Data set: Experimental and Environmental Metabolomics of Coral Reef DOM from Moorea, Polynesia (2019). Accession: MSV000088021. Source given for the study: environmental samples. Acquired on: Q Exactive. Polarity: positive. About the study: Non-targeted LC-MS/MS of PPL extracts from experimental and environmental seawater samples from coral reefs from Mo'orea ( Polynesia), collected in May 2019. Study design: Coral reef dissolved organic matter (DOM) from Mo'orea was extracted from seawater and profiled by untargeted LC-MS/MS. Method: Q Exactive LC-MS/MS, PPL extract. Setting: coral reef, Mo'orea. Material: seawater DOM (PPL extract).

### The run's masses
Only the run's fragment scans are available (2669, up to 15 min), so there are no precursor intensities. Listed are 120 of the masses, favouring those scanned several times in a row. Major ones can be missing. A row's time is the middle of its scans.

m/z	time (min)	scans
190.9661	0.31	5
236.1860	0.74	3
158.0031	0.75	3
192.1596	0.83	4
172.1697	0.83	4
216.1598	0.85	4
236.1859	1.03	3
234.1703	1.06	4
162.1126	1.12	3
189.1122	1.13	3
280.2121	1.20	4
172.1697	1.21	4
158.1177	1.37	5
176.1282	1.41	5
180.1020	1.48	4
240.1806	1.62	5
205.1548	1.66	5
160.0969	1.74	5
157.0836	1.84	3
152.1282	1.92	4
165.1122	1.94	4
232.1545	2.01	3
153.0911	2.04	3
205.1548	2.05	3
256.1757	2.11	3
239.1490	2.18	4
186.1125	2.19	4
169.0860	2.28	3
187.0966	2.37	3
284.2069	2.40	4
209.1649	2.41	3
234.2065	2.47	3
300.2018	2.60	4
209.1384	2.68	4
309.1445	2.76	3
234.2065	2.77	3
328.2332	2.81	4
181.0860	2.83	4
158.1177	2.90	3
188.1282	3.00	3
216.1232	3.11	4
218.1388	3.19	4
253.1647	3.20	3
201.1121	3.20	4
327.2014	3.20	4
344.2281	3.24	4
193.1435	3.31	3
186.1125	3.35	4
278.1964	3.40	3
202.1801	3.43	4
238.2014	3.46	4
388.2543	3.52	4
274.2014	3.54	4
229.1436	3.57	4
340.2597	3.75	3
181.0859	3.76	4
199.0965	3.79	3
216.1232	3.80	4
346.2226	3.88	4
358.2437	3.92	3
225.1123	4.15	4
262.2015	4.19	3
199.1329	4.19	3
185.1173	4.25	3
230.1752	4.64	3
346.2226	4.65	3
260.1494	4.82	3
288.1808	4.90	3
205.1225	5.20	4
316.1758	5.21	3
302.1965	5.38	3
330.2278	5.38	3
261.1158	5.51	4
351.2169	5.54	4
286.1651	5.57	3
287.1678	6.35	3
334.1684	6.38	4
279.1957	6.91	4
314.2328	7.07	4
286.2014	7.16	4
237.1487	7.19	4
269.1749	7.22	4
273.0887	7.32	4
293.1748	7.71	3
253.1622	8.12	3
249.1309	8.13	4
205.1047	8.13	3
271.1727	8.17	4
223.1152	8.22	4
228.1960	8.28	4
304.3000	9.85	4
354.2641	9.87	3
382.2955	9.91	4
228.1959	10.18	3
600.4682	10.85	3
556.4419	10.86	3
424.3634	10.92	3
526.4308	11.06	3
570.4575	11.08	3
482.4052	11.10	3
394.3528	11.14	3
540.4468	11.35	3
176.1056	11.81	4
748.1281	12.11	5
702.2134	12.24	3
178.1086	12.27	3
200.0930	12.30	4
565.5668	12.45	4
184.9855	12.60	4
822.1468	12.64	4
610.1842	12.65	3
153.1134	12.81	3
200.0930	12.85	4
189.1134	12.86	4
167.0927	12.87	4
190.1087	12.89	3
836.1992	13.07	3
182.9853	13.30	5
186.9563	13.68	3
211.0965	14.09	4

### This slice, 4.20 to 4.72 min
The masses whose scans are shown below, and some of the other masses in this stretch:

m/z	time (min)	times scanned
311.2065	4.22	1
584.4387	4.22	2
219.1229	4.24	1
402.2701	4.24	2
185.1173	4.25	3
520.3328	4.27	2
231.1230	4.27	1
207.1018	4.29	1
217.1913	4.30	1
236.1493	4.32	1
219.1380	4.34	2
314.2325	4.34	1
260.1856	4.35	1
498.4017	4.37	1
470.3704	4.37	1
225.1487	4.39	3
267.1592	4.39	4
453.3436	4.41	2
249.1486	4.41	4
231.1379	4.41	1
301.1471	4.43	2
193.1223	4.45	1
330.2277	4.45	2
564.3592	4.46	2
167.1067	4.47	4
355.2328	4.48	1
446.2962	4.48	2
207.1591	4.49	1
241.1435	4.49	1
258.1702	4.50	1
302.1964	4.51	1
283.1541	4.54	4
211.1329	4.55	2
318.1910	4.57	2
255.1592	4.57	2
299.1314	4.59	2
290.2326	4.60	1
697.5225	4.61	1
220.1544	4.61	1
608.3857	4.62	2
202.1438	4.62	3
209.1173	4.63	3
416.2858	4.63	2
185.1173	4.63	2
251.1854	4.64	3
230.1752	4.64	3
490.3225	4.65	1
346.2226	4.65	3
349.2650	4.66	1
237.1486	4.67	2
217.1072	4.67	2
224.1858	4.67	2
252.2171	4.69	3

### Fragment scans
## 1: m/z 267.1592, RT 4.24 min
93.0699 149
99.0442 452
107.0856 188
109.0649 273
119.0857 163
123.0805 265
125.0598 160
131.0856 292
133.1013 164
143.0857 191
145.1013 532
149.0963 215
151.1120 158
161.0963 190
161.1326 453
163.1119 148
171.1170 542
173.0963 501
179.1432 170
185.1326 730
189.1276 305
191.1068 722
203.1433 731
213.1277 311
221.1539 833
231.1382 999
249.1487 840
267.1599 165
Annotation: Ion formula C15H23O4+; adduct and structure open. This scan alone may not settle the call.
Annotated peaks: 93.0699 = C7H9+ (loss of C8H14O4); 99.0442 = C5H7O2+ (loss of C10H16O2); 107.0856 = C8H11+ (loss of C7H12O4); 109.0649 = C7H9O+ (loss of C8H14O3); 119.0857 = C9H11+ (loss of C6H12O4); 125.0598 = C7H9O2+ (loss of C8H14O2); 131.0856 = C10H11+ (loss of C5H12O4); 143.0857 = C11H11+; 145.1013 = C11H13+ (loss of C4H10O4); 149.0963 = C10H13O+ (loss of C5H10O3); 151.1120 = C10H15O+ (loss of C5H8O3); 161.0963 = C11H13O+ (loss of C4H10O3); 161.1326 = C12H17+ (loss of C3H6O4); 163.1119 = C11H15O+ (loss of C4H8O3); 171.1170 = C13H15+; 173.0963 = C12H13O+; 179.1432 = C12H19O+ (loss of C3H4O3); 185.1326 = C14H17+; 189.1276 = C13H17O+ (loss of C2H6O3); 191.1068 = C12H15O2+ (loss of C3H8O2); 203.1433 = C14H19O+ (loss of CH2O2 + H2O); 213.1277 = C15H17O+ (loss of 3 H2O); 221.1539 = C14H21O2+ (loss of CH2O2); 231.1382 = C15H19O2+ (loss of 2 H2O); 249.1487 = C15H21O3+ (loss of H2O); 267.1599 = precursor

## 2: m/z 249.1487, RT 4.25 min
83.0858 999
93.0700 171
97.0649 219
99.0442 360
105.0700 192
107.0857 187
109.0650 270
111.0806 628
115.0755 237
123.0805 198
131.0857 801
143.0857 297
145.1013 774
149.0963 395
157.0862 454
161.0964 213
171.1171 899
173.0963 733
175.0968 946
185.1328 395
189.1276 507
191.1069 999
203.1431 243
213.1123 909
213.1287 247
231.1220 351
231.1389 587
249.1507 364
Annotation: Ion C15H21O3+, likely [M+H]+ of C15H20O3; structure open.
Ranked candidates: 16% Dihydroartemisinin, CC1CCC2C(C)C(O)OC3OC4(C)CCC1C32OO4 as [M+H-2H2O]+; 9% C=C1C(=O)OC2CC3(C)C(CCC(C)=O)C3CC12 as [M+H]+; 6% C=C1C(=O)OC2CC(C)C(CCC(C)=O)=CCC12 as [M+H]+; 69% not listed
Annotated peaks: 83.0858 = C6H11+ (loss of C9H10O3); 93.0700 = C7H9+ (loss of C8H12O3); 97.0649 = C6H9O+ (loss of C9H12O2); 99.0442 = C5H7O2+ (loss of C10H14O); 105.0700 = C8H9+ (loss of C7H12O3); 107.0857 = C8H11+ (loss of C7H10O3); 109.0650 = C7H9O+ (loss of C8H12O2); 111.0806 = C7H11O+ (loss of C8H10O2); 115.0755 = C6H11O2+ (loss of C9H10O); 131.0857 = C10H11+ (loss of C5H10O3); 143.0857 = C11H11+ (loss of C4H10O3); 145.1013 = C11H13+ (loss of C4H8O3); 149.0963 = C10H13O+ (loss of C5H8O2); 157.0862 = C8H13O3+ (loss of C7H8); 161.0964 = C11H13O+ (loss of C4H8O2); 171.1171 = C13H15+ (loss of C2H6O3); 173.0963 = C12H13O+ (loss of C3H8O2); 185.1328 = C14H17+ (loss of CH2O2 + H2O); 189.1276 = C13H17O+ (loss of C2H4O2); 191.1069 = C12H15O2+ (loss of C3H6O); 203.1431 = C14H19O+ (loss of CH2O2); 231.1389 = C15H19O2+ (loss of H2O); 249.1507 = precursor

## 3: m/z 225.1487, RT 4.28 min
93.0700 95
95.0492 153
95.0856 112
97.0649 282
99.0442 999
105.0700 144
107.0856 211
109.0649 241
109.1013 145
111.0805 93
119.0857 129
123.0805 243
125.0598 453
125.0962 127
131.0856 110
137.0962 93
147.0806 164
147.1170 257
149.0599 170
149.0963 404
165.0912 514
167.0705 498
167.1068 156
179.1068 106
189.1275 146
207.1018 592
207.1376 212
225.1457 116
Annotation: Ion C13H21O3+, likely [M+H]+ of C13H20O3; structure open.
Annotated peaks: 93.0700 = C7H9+ (loss of C6H12O3); 95.0492 = C6H7O+ (loss of C7H14O2); 95.0856 = C7H11+ (loss of C6H10O3); 97.0649 = C6H9O+ (loss of C7H12O2); 99.0442 = C5H7O2+ (loss of C8H14O); 105.0700 = C8H9+ (loss of C5H12O3); 107.0856 = C8H11+ (loss of C5H10O3); 109.0649 = C7H9O+ (loss of C6H12O2); 109.1013 = C8H13+ (loss of C5H8O3); 111.0805 = C7H11O+ (loss of C6H10O2); 119.0857 = C9H11+ (loss of C4H10O3); 125.0598 = C7H9O2+ (loss of C6H12O); 125.0962 = C8H13O+ (loss of C5H8O2); 131.0856 = C10H11+; 137.0962 = C9H13O+ (loss of C4H8O2); 147.0806 = C10H11O+; 147.1170 = C11H15+ (loss of C2H6O3); 149.0963 = C10H13O+ (loss of C3H8O2); 165.0912 = C10H13O2+ (loss of C3H8O); 167.0705 = C9H11O3+ (loss of C4H10); 167.1068 = C10H15O2+ (loss of C3H6O); 179.1068 = C11H15O2+ (loss of C2H6O); 189.1275 = C13H17O+ (loss of 2 H2O); 207.1376 = C13H19O2+ (loss of H2O)

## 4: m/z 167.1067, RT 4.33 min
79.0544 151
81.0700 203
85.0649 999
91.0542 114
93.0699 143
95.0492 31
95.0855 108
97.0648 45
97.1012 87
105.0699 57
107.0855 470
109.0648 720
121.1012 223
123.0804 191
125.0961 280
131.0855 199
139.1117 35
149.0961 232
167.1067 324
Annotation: Ion formula C10H15O2+; adduct and structure open.
Annotated peaks: 79.0544 = C6H7+ (loss of C4H8O2); 81.0700 = C6H9+ (loss of C4H6O2); 85.0649 = C5H9O+ (loss of C5H6O); 91.0542 = C7H7+ (loss of C3H8O2); 93.0699 = C7H9+ (loss of C3H6O2); 95.0855 = C7H11+ (loss of C3H4O2); 97.0648 = C6H9O+ (loss of C4H6O); 97.1012 = C7H13+ (loss of C3H2O2); 105.0699 = C8H9+ (loss of C2H6O2); 107.0855 = C8H11+ (loss of C2H4O2); 109.0648 = C7H9O+ (loss of C3H6O); 125.0961 = C8H13O+ (loss of C2H2O); 131.0855 = C10H11+ (loss of 2 H2O); 149.0961 = C10H13O+ (loss of H2O); 167.1067 = precursor

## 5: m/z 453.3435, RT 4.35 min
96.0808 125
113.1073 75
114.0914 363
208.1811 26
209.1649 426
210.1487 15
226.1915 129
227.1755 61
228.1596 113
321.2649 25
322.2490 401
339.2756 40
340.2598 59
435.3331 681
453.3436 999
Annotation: Ion formula C24H45N4O4+; adduct and structure open. Class: Lactams.
Annotated peaks: 96.0808 = C6H10N+; 113.1073 = C6H13N2+; 114.0914 = C6H12NO+; 209.1649 = C12H21N2O+; 226.1915 = C12H24N3O+; 227.1755 = C12H23N2O2+; 228.1596 = C12H22NO3+; 322.2490 = C18H32N3O2+ (loss of C6H13NO2); 339.2756 = C18H35N4O2+ (loss of C6H10O2); 340.2598 = C18H34N3O3+ (loss of C6H11NO); 435.3331 = C24H43N4O3+ (loss of H2O); 453.3436 = precursor

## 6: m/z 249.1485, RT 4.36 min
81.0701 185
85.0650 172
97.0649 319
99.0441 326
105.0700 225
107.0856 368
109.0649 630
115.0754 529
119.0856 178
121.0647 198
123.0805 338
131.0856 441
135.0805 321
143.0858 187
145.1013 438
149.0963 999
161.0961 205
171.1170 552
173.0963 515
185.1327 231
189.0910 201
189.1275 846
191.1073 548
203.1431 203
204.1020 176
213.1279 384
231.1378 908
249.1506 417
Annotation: Ion formula C15H21O3+; adduct and structure open.
Annotated peaks: 81.0701 = C6H9+ (loss of C9H12O3); 85.0650 = C5H9O+ (loss of C10H12O2); 97.0649 = C6H9O+ (loss of C9H12O2); 99.0441 = C5H7O2+ (loss of C10H14O); 105.0700 = C8H9+ (loss of C7H12O3); 107.0856 = C8H11+ (loss of C7H10O3); 109.0649 = C7H9O+ (loss of C8H12O2); 115.0754 = C6H11O2+ (loss of C9H10O); 119.0856 = C9H11+ (loss of C6H10O3); 121.0647 = C8H9O+ (loss of C7H12O2); 131.0856 = C10H11+ (loss of C5H10O3); 135.0805 = C9H11O+ (loss of C6H10O2); 143.0858 = C11H11+ (loss of C4H10O3); 145.1013 = C11H13+ (loss of C4H8O3); 149.0963 = C10H13O+ (loss of C5H8O2); 161.0961 = C11H13O+ (loss of C4H8O2); 171.1170 = C13H15+ (loss of C2H6O3); 173.0963 = C12H13O+ (loss of C3H8O2); 185.1327 = C14H17+ (loss of CH2O2 + H2O); 189.0910 = C12H13O2+ (loss of C3H8O); 189.1275 = C13H17O+ (loss of C2H4O2); 191.1073 = C12H15O2+ (loss of C3H6O); 203.1431 = C14H19O+ (loss of CH2O2); 213.1279 = C15H17O+ (loss of 2 H2O); 231.1378 = C15H19O2+ (loss of H2O); 249.1506 = precursor

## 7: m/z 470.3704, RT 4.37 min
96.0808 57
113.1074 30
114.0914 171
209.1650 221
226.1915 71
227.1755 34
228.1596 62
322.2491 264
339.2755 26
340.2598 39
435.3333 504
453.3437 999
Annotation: [M+NH4]+ of C24H44N4O4; best candidate, uncertain: O=C1CCCCCNC(=O)CCCCCNC(=O)CCCCCNC(=O)CCCCCN1. Class: Lactams.
Ranked candidates for C24H44N4O4 [M+NH4]+: 63% O=C1CCCCCNC(=O)CCCCCNC(=O)CCCCCNC(=O)CCCCCN1; 37% not listed
Annotated peaks: 96.0808 = C6H10N+; 114.0914 = C6H12NO+; 209.1650 = C12H21N2O+; 226.1915 = C12H24N3O+; 228.1596 = C12H22NO3+; 322.2491 = C18H32N3O2+ (loss of C6H16N2O2); 435.3333 = C24H43N4O3+ (loss of H2O + NH3); 453.3437 = C24H45N4O4+ (loss of NH3)

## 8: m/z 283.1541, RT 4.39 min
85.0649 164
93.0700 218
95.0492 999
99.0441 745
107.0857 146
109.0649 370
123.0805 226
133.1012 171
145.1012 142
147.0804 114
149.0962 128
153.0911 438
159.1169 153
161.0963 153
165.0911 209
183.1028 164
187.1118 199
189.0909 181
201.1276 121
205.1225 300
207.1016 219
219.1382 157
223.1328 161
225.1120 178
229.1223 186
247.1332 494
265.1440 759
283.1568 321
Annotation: Ion formula C15H23O5+; adduct and structure open.
Annotated peaks: 85.0649 = C5H9O+ (loss of C10H14O4); 93.0700 = C7H9+ (loss of C8H14O5); 95.0492 = C6H7O+ (loss of C9H16O4); 99.0441 = C5H7O2+ (loss of C10H16O3); 107.0857 = C8H11+ (loss of C7H12O5); 109.0649 = C7H9O+ (loss of C8H14O4); 145.1012 = C11H13+ (loss of C4H10O5); 147.0804 = C10H11O+ (loss of C5H12O4); 149.0962 = C10H13O+ (loss of C5H10O4); 153.0911 = C9H13O2+ (loss of C6H10O3); 159.1169 = C12H15+ (loss of C3H8O5); 161.0963 = C11H13O+ (loss of C4H10O4); 165.0911 = C10H13O2+ (loss of C5H10O3); 187.1118 = C13H15O+; 189.0909 = C12H13O2+; 201.1276 = C14H17O+; 205.1225 = C13H17O2+ (loss of C2H6O3); 207.1016 = C12H15O3+ (loss of C3H8O2); 219.1382 = C14H19O2+ (loss of CH2O2 + H2O); 223.1328 = C13H19O3+ (loss of C2H4O2); 225.1120 = C12H17O4+ (loss of C3H6O); 229.1223 = C15H17O2+ (loss of 3 H2O); 247.1332 = C15H19O3+ (loss of 2 H2O); 265.1440 = C15H21O4+ (loss of H2O); 283.1568 = precursor

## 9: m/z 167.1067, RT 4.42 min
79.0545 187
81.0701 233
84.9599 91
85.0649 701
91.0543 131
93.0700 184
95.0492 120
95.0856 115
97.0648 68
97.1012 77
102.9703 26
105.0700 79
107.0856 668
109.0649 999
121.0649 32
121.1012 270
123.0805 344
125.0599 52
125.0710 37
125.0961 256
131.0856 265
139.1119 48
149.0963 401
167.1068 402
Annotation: Ion formula C10H15O2+; adduct and structure open.
Annotated peaks: 79.0545 = C6H7+ (loss of C4H8O2); 81.0701 = C6H9+ (loss of C4H6O2); 85.0649 = C5H9O+ (loss of C5H6O); 91.0543 = C7H7+ (loss of C3H8O2); 93.0700 = C7H9+ (loss of C3H6O2); 95.0492 = C6H7O+ (loss of C4H8O); 95.0856 = C7H11+ (loss of C3H4O2); 97.0648 = C6H9O+ (loss of C4H6O); 97.1012 = C7H13+ (loss of C3H2O2); 105.0700 = C8H9+ (loss of C2H6O2); 107.0856 = C8H11+ (loss of C2H4O2); 109.0649 = C7H9O+ (loss of C3H6O); 125.0599 = C7H9O2+ (loss of C3H6); 125.0961 = C8H13O+ (loss of C2H2O); 131.0856 = C10H11+ (loss of 2 H2O); 139.1119 = C9H15O+ (loss of CO); 149.0963 = C10H13O+ (loss of H2O); 167.1068 = precursor

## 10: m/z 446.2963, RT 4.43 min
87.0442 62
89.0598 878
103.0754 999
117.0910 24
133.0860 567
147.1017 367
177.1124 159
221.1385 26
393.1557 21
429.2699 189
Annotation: Ion C19H44NO10+, likely [M+NH4]+ of C19H40O10; structure open. Class: Organooxygen compounds.
Ranked candidates for C19H40O10 [M+NH4]+: 50% nonaethylene glycol monomethyl ether, COCCOCCOCCOCCOCCOCCOCCOCCOCCO; 50% not listed
Annotated peaks: 87.0442 = C4H7O2+; 89.0598 = C4H9O2+; 103.0754 = C5H11O2+; 147.1017 = C7H15O3+; 177.1124 = C8H17O4+; 429.2699 = C19H41O10+ (loss of NH3)

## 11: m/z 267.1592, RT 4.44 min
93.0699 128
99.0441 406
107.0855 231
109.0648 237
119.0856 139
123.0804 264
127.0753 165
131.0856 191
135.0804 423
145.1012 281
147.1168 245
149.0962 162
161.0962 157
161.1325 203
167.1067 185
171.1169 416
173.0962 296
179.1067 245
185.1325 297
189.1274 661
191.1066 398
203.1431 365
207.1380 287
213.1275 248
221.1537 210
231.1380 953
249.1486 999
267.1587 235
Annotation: Ion formula C15H23O4+; adduct and structure open.
Annotated peaks: 93.0699 = C7H9+ (loss of C8H14O4); 99.0441 = C5H7O2+ (loss of C10H16O2); 107.0855 = C8H11+ (loss of C7H12O4); 109.0648 = C7H9O+ (loss of C8H14O3); 119.0856 = C9H11+ (loss of C6H12O4); 127.0753 = C7H11O2+ (loss of C8H12O2); 131.0856 = C10H11+ (loss of C5H12O4); 135.0804 = C9H11O+ (loss of C6H12O3); 145.1012 = C11H13+ (loss of C4H10O4); 147.1168 = C11H15+ (loss of C4H8O4); 149.0962 = C10H13O+ (loss of C5H10O3); 161.0962 = C11H13O+ (loss of C4H10O3); 161.1325 = C12H17+ (loss of C3H6O4); 167.1067 = C10H15O2+ (loss of C5H8O2); 171.1169 = C13H15+; 173.0962 = C12H13O+; 179.1067 = C11H15O2+ (loss of C4H8O2); 185.1325 = C14H17+; 189.1274 = C13H17O+ (loss of C2H6O3); 191.1066 = C12H15O2+ (loss of C3H8O2); 203.1431 = C14H19O+ (loss of CH2O2 + H2O); 207.1380 = C13H19O2+ (loss of C2H4O2); 213.1275 = C15H17O+ (loss of 3 H2O); 221.1537 = C14H21O2+ (loss of CH2O2); 231.1380 = C15H19O2+ (loss of 2 H2O); 249.1486 = C15H21O3+ (loss of H2O); 267.1587 = precursor

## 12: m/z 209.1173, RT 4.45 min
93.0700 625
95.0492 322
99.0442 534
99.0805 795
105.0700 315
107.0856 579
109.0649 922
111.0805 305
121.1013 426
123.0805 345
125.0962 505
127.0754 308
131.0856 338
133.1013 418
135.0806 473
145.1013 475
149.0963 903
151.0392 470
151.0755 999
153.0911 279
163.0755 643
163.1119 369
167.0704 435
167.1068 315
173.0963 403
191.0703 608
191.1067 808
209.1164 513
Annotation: Ion formula C12H17O3+; adduct and structure open.
Annotated peaks: 93.0700 = C7H9+ (loss of C5H8O3); 95.0492 = C6H7O+ (loss of C6H10O2); 99.0442 = C5H7O2+ (loss of C7H10O); 99.0805 = C6H11O+ (loss of C6H6O2); 105.0700 = C8H9+ (loss of C4H8O3); 107.0856 = C8H11+ (loss of C4H6O3); 109.0649 = C7H9O+ (loss of C5H8O2); 111.0805 = C7H11O+ (loss of C5H6O2); 125.0962 = C8H13O+ (loss of C4H4O2); 127.0754 = C7H11O2+ (loss of C5H6O); 131.0856 = C10H11+ (loss of C2H6O3); 135.0806 = C9H11O+ (loss of C3H6O2); 145.1013 = C11H13+ (loss of CH2O2 + H2O); 149.0963 = C10H13O+ (loss of C2H4O2); 151.0392 = C8H7O3+ (loss of C4H10); 151.0755 = C9H11O2+ (loss of C3H6O); 153.0911 = C9H13O2+ (loss of C3H4O); 163.0755 = C10H11O2+ (loss of C2H6O); 163.1119 = C11H15O+ (loss of CH2O2); 167.0704 = C9H11O3+ (loss of C3H6); 167.1068 = C10H15O2+ (loss of C2H2O); 173.0963 = C12H13O+ (loss of 2 H2O); 191.1067 = C12H15O2+ (loss of H2O); 209.1164 = precursor

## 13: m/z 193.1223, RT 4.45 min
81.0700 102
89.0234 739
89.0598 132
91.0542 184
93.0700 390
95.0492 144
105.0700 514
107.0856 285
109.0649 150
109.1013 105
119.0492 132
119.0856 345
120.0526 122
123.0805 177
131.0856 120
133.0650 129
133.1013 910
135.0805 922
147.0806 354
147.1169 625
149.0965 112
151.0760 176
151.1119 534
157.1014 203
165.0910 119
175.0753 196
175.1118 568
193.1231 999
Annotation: Ion formula C12H17O2+; adduct and structure open.
Annotated peaks: 81.0700 = C6H9+ (loss of C6H8O2); 91.0542 = C7H7+ (loss of C5H10O2); 93.0700 = C7H9+ (loss of C5H8O2); 95.0492 = C6H7O+ (loss of C6H10O); 105.0700 = C8H9+ (loss of C4H8O2); 107.0856 = C8H11+ (loss of C4H6O2); 109.0649 = C7H9O+ (loss of C5H8O); 109.1013 = C8H13+ (loss of C4H4O2); 119.0492 = C8H7O+ (loss of C4H10O); 119.0856 = C9H11+ (loss of C3H6O2); 131.0856 = C10H11+ (loss of C2H6O2); 133.0650 = C9H9O+ (loss of C3H8O); 135.0805 = C9H11O+ (loss of C3H6O); 147.0806 = C10H11O+ (loss of C2H6O); 147.1169 = C11H15+ (loss of CH2O2); 149.0965 = C10H13O+ (loss of C2H4O); 151.0760 = C9H11O2+ (loss of C3H6); 151.1119 = C10H15O+ (loss of C2H2O); 157.1014 = C12H13+ (loss of 2 H2O); 165.0910 = C10H13O2+ (loss of C2H4); 175.1118 = C12H15O+ (loss of H2O); 193.1231 = precursor

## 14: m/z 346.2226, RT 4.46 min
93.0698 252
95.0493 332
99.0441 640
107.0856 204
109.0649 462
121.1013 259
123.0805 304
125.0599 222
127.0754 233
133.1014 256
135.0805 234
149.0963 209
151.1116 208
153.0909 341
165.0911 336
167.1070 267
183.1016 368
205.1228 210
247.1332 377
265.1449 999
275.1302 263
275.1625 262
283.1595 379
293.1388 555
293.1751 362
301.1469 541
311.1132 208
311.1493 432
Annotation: Ion C17H32NO6+, likely [M+NH4]+ of C17H28O6; structure open.
Annotated peaks: 93.0698 = C7H9+; 95.0493 = C6H7O+; 99.0441 = C5H7O2+; 107.0856 = C8H11+; 109.0649 = C7H9O+; 125.0599 = C7H9O2+; 127.0754 = C7H11O2+; 135.0805 = C9H11O+; 149.0963 = C10H13O+; 151.1116 = C10H15O+ (loss of C7H17NO5); 153.0909 = C9H13O2+ (loss of C8H19NO4); 165.0911 = C10H13O2+; 167.1070 = C10H15O2+ (loss of C7H17NO4); 183.1016 = C10H15O3+ (loss of C7H17NO3); 247.1332 = C15H19O3+; 293.1751 = C17H25O4+ (loss of 2 H2O + NH3)

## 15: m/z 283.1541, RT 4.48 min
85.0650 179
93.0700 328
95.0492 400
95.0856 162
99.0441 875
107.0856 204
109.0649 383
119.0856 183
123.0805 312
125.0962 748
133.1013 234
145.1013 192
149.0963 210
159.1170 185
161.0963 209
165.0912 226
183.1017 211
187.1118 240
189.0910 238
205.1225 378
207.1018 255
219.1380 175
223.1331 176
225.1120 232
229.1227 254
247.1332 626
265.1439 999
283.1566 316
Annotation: Ion formula C15H23O5+; adduct and structure open.
Annotated peaks: 85.0650 = C5H9O+ (loss of C10H14O4); 93.0700 = C7H9+ (loss of C8H14O5); 95.0492 = C6H7O+ (loss of C9H16O4); 95.0856 = C7H11+ (loss of C8H12O5); 99.0441 = C5H7O2+ (loss of C10H16O3); 107.0856 = C8H11+ (loss of C7H12O5); 109.0649 = C7H9O+ (loss of C8H14O4); 119.0856 = C9H11+ (loss of C6H12O5); 125.0962 = C8H13O+ (loss of C7H10O4); 145.1013 = C11H13+ (loss of C4H10O5); 149.0963 = C10H13O+ (loss of C5H10O4); 159.1170 = C12H15+ (loss of C3H8O5); 161.0963 = C11H13O+ (loss of C4H10O4); 165.0912 = C10H13O2+ (loss of C5H10O3); 183.1017 = C10H15O3+ (loss of C5H8O2); 187.1118 = C13H15O+; 189.0910 = C12H13O2+; 205.1225 = C13H17O2+ (loss of C2H6O3); 207.1018 = C12H15O3+ (loss of C3H8O2); 219.1380 = C14H19O2+ (loss of CH2O2 + H2O); 223.1331 = C13H19O3+ (loss of C2H4O2); 225.1120 = C12H17O4+ (loss of C3H6O); 229.1227 = C15H17O2+ (loss of 3 H2O); 247.1332 = C15H19O3+ (loss of 2 H2O); 265.1439 = C15H21O4+ (loss of H2O); 283.1566 = precursor

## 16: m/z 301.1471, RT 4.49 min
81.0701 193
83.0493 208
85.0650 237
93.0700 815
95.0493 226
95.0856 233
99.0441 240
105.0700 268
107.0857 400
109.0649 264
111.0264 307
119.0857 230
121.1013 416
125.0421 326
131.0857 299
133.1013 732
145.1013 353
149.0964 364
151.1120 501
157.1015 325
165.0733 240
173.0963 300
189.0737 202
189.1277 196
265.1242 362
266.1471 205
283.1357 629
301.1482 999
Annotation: The ion is best explained as C15H25O4S+.
Annotated peaks: 81.0701 = C6H9+; 83.0493 = C5H7O+; 85.0650 = C5H9O+; 93.0700 = C7H9+; 95.0493 = C6H7O+; 95.0856 = C7H11+; 99.0441 = C5H7O2+; 105.0700 = C8H9+ (loss of C7H16O4S); 107.0857 = C8H11+ (loss of C7H14O4S); 109.0649 = C7H9O+ (loss of C8H16O3S); 111.0264 = C6H7S+ (loss of C9H18O4); 119.0857 = C9H11+ (loss of C6H14O4S); 125.0421 = C7H9S+ (loss of C8H16O4); 131.0857 = C10H11+; 145.1013 = C11H13+; 149.0964 = C10H13O+ (loss of C5H12O3S); 151.1120 = C10H15O+ (loss of C5H10O3S); 157.1015 = C12H13+; 165.0733 = C10H13S+ (loss of C5H12O4); 173.0963 = C12H13O+; 189.0737 = C12H13S+; 189.1277 = C13H17O+; 283.1357 = C15H23O3S+ (loss of H2O); 301.1482 = precursor

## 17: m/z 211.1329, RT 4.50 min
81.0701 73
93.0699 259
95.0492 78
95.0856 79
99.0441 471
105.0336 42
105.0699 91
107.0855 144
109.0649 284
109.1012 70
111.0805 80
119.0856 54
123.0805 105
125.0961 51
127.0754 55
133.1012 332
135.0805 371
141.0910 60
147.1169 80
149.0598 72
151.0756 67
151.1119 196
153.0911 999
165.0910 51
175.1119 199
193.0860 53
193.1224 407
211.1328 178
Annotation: Ion formula C12H19O3+; adduct and structure open.
Annotated peaks: 81.0701 = C6H9+ (loss of C6H10O3); 93.0699 = C7H9+ (loss of C5H10O3); 95.0492 = C6H7O+ (loss of C6H12O2); 95.0856 = C7H11+ (loss of C5H8O3); 99.0441 = C5H7O2+ (loss of C7H12O); 105.0336 = C7H5O+; 105.0699 = C8H9+ (loss of C4H10O3); 107.0855 = C8H11+ (loss of C4H8O3); 109.0649 = C7H9O+ (loss of C5H10O2); 109.1012 = C8H13+ (loss of C4H6O3); 111.0805 = C7H11O+ (loss of C5H8O2); 119.0856 = C9H11+ (loss of C3H8O3); 125.0961 = C8H13O+ (loss of C4H6O2); 127.0754 = C7H11O2+ (loss of C5H8O); 135.0805 = C9H11O+ (loss of C3H8O2); 141.0910 = C8H13O2+ (loss of C4H6O); 147.1169 = C11H15+ (loss of CH2O2 + H2O); 149.0598 = C9H9O2+; 151.0756 = C9H11O2+ (loss of C3H8O); 151.1119 = C10H15O+ (loss of C2H4O2); 153.0911 = C9H13O2+ (loss of C3H6O); 165.0910 = C10H13O2+ (loss of C2H6O); 175.1119 = C12H15O+ (loss of 2 H2O); 193.1224 = C12H17O2+ (loss of H2O); 211.1328 = precursor

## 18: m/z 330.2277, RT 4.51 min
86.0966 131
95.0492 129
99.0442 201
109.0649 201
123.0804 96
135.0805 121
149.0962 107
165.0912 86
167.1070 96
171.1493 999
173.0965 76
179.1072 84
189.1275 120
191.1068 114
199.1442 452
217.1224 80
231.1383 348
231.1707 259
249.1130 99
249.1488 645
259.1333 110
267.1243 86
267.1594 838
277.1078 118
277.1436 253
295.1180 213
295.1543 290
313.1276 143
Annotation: Ion formula probably C17H32NO5+.

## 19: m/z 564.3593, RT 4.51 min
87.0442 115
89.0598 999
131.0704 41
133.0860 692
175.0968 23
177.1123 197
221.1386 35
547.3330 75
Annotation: dodecaethylene glycol, C24H50O13, [M+NH4]+, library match (level 2). SMILES O(CCOCCOCCOCCO)CCOCCOCCOCCOCCOCCOCCOCCO.
Annotated peaks: 87.0442 = C4H7O2+; 89.0598 = C4H9O2+ from *CCOCCO; 131.0704 = C6H11O3+; 175.0968 = C8H15O4+; 177.1123 = C8H17O4+ from *CCOCCOCCOCCO; 221.1386 = C10H21O5+ from *CCOCCOCCOCCOCCO; 547.3330 = C24H51O13+ (loss of NH3)

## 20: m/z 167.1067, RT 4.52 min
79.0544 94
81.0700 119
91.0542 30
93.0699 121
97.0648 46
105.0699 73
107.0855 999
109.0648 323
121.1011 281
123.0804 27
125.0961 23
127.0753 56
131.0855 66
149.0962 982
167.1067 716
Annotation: Ion formula C10H15O2+; adduct and structure open. Possibly formed in the source.
Annotated peaks: 79.0544 = C6H7+ (loss of C4H8O2); 81.0700 = C6H9+ (loss of C4H6O2); 93.0699 = C7H9+ (loss of C3H6O2); 97.0648 = C6H9O+ (loss of C4H6O); 105.0699 = C8H9+ (loss of C2H6O2); 107.0855 = C8H11+ (loss of C2H4O2); 109.0648 = C7H9O+ (loss of C3H6O); 127.0753 = C7H11O2+ (loss of C3H4); 131.0855 = C10H11+ (loss of 2 H2O); 149.0962 = C10H13O+ (loss of H2O); 167.1067 = precursor

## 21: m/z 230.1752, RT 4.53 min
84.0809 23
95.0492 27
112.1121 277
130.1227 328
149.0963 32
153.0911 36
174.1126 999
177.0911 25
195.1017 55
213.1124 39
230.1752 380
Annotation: Likely Icaridin, CCC(C)OC(=O)N1CCCCC1CCO (C12H23NO3, [M+H]+).
Ranked candidates for C12H23NO3 [M+H]+: 81% Icaridin, CCC(C)OC(=O)N1CCCCC1CCO; 19% not listed
Annotated peaks: 112.1121 = C7H14N+ (loss of C5H10O3); 130.1227 = C7H16NO+ from *N1CCCCC1CCO; 174.1126 = C8H16NO3+ from *OC(=O)N1CCCCC1CCO; 230.1752 = precursor

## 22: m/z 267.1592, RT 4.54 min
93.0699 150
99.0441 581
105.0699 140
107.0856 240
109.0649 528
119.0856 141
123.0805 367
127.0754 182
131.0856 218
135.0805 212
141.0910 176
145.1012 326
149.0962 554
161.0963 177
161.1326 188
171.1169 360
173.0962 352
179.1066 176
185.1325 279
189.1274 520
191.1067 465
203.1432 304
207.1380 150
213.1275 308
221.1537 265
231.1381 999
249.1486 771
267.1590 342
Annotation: Ion formula C15H23O4+; adduct and structure open.
Annotated peaks: 93.0699 = C7H9+ (loss of C8H14O4); 99.0441 = C5H7O2+ (loss of C10H16O2); 105.0699 = C8H9+ (loss of C7H14O4); 107.0856 = C8H11+ (loss of C7H12O4); 109.0649 = C7H9O+ (loss of C8H14O3); 119.0856 = C9H11+ (loss of C6H12O4); 127.0754 = C7H11O2+ (loss of C8H12O2); 131.0856 = C10H11+ (loss of C5H12O4); 135.0805 = C9H11O+ (loss of C6H12O3); 141.0910 = C8H13O2+ (loss of C7H10O2); 145.1012 = C11H13+ (loss of C4H10O4); 149.0962 = C10H13O+ (loss of C5H10O3); 161.0963 = C11H13O+ (loss of C4H10O3); 161.1326 = C12H17+ (loss of C3H6O4); 171.1169 = C13H15+; 173.0962 = C12H13O+; 179.1066 = C11H15O2+ (loss of C4H8O2); 185.1325 = C14H17+; 189.1274 = C13H17O+ (loss of C2H6O3); 191.1067 = C12H15O2+ (loss of C3H8O2); 203.1432 = C14H19O+ (loss of CH2O2 + H2O); 207.1380 = C13H19O2+ (loss of C2H4O2); 213.1275 = C15H17O+ (loss of 3 H2O); 221.1537 = C14H21O2+ (loss of CH2O2); 231.1381 = C15H19O2+ (loss of 2 H2O); 249.1486 = C15H21O3+ (loss of H2O); 267.1590 = precursor

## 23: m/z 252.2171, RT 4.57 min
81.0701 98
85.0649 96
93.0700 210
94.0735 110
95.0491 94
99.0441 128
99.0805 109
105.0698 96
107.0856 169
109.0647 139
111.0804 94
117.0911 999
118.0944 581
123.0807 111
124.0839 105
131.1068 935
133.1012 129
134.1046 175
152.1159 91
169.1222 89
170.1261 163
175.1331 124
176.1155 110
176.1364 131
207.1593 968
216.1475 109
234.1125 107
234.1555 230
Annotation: Ion C12H30NO4+, likely [M+NH4]+ of C12H26O4; structure open. Class: Organooxygen compounds.
Annotated peaks: 81.0701 = C6H9+; 85.0649 = C5H9O+; 93.0700 = C7H9+; 95.0491 = C6H7O+; 99.0441 = C5H7O2+; 99.0805 = C6H11O+; 105.0698 = C8H9+; 107.0856 = C8H11+; 109.0647 = C7H9O+; 111.0804 = C7H11O+; 117.0911 = C6H13O2+; 131.1068 = C7H15O2+; 175.1331 = C9H19O3+; 207.1593 = C10H23O4+ (loss of C2H7N)

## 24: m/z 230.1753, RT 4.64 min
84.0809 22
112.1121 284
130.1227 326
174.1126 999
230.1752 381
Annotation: Likely Icaridin, CCC(C)OC(=O)N1CCCCC1CCO (C12H23NO3, [M+H]+). Class: Piperidines.
Ranked candidates for C12H23NO3 [M+H]+: 81% Icaridin, CCC(C)OC(=O)N1CCCCC1CCO; 19% not listed
Annotated peaks: 112.1121 = C7H14N+ (loss of C5H10O3); 130.1227 = C7H16NO+ from *N1CCCCC1CCO; 174.1126 = C8H16NO3+ from *OC(=O)N1CCCCC1CCO; 230.1752 = precursor

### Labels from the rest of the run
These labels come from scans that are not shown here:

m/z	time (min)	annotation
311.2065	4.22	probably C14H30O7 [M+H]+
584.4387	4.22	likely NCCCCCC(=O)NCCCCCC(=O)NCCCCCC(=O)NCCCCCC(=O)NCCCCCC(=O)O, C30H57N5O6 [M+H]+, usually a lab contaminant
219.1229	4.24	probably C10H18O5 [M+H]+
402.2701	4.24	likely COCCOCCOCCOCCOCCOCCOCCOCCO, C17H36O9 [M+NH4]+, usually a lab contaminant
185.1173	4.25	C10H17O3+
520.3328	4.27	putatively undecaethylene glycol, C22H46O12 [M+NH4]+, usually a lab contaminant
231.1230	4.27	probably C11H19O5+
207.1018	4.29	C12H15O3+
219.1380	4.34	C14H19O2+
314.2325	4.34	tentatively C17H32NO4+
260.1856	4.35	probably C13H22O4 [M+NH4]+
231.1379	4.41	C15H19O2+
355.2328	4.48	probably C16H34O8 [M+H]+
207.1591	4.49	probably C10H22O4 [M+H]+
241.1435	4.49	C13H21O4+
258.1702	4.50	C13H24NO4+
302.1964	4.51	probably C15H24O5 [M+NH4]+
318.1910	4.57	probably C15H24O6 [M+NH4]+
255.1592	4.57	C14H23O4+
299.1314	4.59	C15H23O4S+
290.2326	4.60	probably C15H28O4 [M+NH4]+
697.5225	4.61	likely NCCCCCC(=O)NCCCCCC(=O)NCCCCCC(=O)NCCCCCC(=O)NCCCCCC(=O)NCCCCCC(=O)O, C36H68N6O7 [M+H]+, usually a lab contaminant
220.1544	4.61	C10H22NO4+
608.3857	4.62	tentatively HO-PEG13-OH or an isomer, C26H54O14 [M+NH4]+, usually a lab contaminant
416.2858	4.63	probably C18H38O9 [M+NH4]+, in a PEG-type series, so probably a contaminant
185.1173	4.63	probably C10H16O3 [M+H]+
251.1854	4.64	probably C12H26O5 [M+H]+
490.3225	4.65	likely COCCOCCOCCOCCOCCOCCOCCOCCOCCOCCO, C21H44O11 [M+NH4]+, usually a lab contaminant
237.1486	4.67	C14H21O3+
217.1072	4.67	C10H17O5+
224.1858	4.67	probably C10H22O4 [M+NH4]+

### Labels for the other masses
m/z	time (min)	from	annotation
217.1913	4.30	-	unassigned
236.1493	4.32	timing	probably [M+NH4]+ of the molecule that gives 219.1229 (C10H18O5)
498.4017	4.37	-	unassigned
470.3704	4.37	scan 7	tentatively O=C1CCCCCNC(=O)CCCCCNC(=O)CCCCCNC(=O)CCCCCN1, C24H44N4O4 [M+NH4]+, usually a lab contaminant
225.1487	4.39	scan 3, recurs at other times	probably C13H20O3 [M+H]+ (perhaps background, or a peak's tail)
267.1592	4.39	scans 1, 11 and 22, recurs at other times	probably C15H23O4+ (perhaps background, or a peak's tail)
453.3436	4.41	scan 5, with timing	probably [M+H]+ of the molecule that gives 470.3704 (tentatively O=C1CCCCCNC(=O)CCCCCNC(=O)CCCCCNC(=O)CCCCCN1), usually a lab contaminant
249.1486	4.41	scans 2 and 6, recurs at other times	probably C15H20O3 [M+H]+ (perhaps background, or a peak's tail)
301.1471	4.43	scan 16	C15H25O4S+
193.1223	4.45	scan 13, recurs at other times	C12H17O2+ (perhaps background, or a peak's tail)
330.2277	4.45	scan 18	tentatively C17H32NO5+
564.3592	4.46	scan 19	putatively dodecaethylene glycol, C24H50O13 [M+NH4]+, usually a lab contaminant
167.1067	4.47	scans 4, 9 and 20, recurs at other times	C10H15O2+ (perhaps background, or a peak's tail)
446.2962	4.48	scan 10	probably C19H40O10 [M+NH4]+, in a PEG-type series, so probably a contaminant
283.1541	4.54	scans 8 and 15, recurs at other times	C15H23O5+ (perhaps background, or a peak's tail)
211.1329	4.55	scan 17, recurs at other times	C12H19O3+ (perhaps background, or a peak's tail)
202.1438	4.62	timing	probably [M+NH4]+ of the molecule that gives 185.1173 (C10H16O3)
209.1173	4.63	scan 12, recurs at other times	C12H17O3+ (perhaps background, or a peak's tail)
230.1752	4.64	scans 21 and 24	likely Icaridin, C12H23NO3 [M+H]+
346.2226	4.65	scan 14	probably C17H28O6 [M+NH4]+
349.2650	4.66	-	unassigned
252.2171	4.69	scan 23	probably C12H26O4 [M+NH4]+

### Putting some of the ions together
- At 4.24 min, 2 masses probably come from one molecule, C10H18O5: 219.1229 [M+H]+ and 236.1493 [M+NH4]+.
- At 4.37 min, 2 masses probably come from one molecule, tentatively O=C1CCCCCNC(=O)CCCCCNC(=O)CCCCCNC(=O)CCCCCN1 (C24H44N4O4), usually a lab contaminant: 470.3704 [M+NH4]+ and 453.3436 [M+H]+.
- At 4.63 min, 2 masses probably come from one molecule, C10H16O3: 185.1173 [M+H]+ and 202.1438 [M+NH4]+.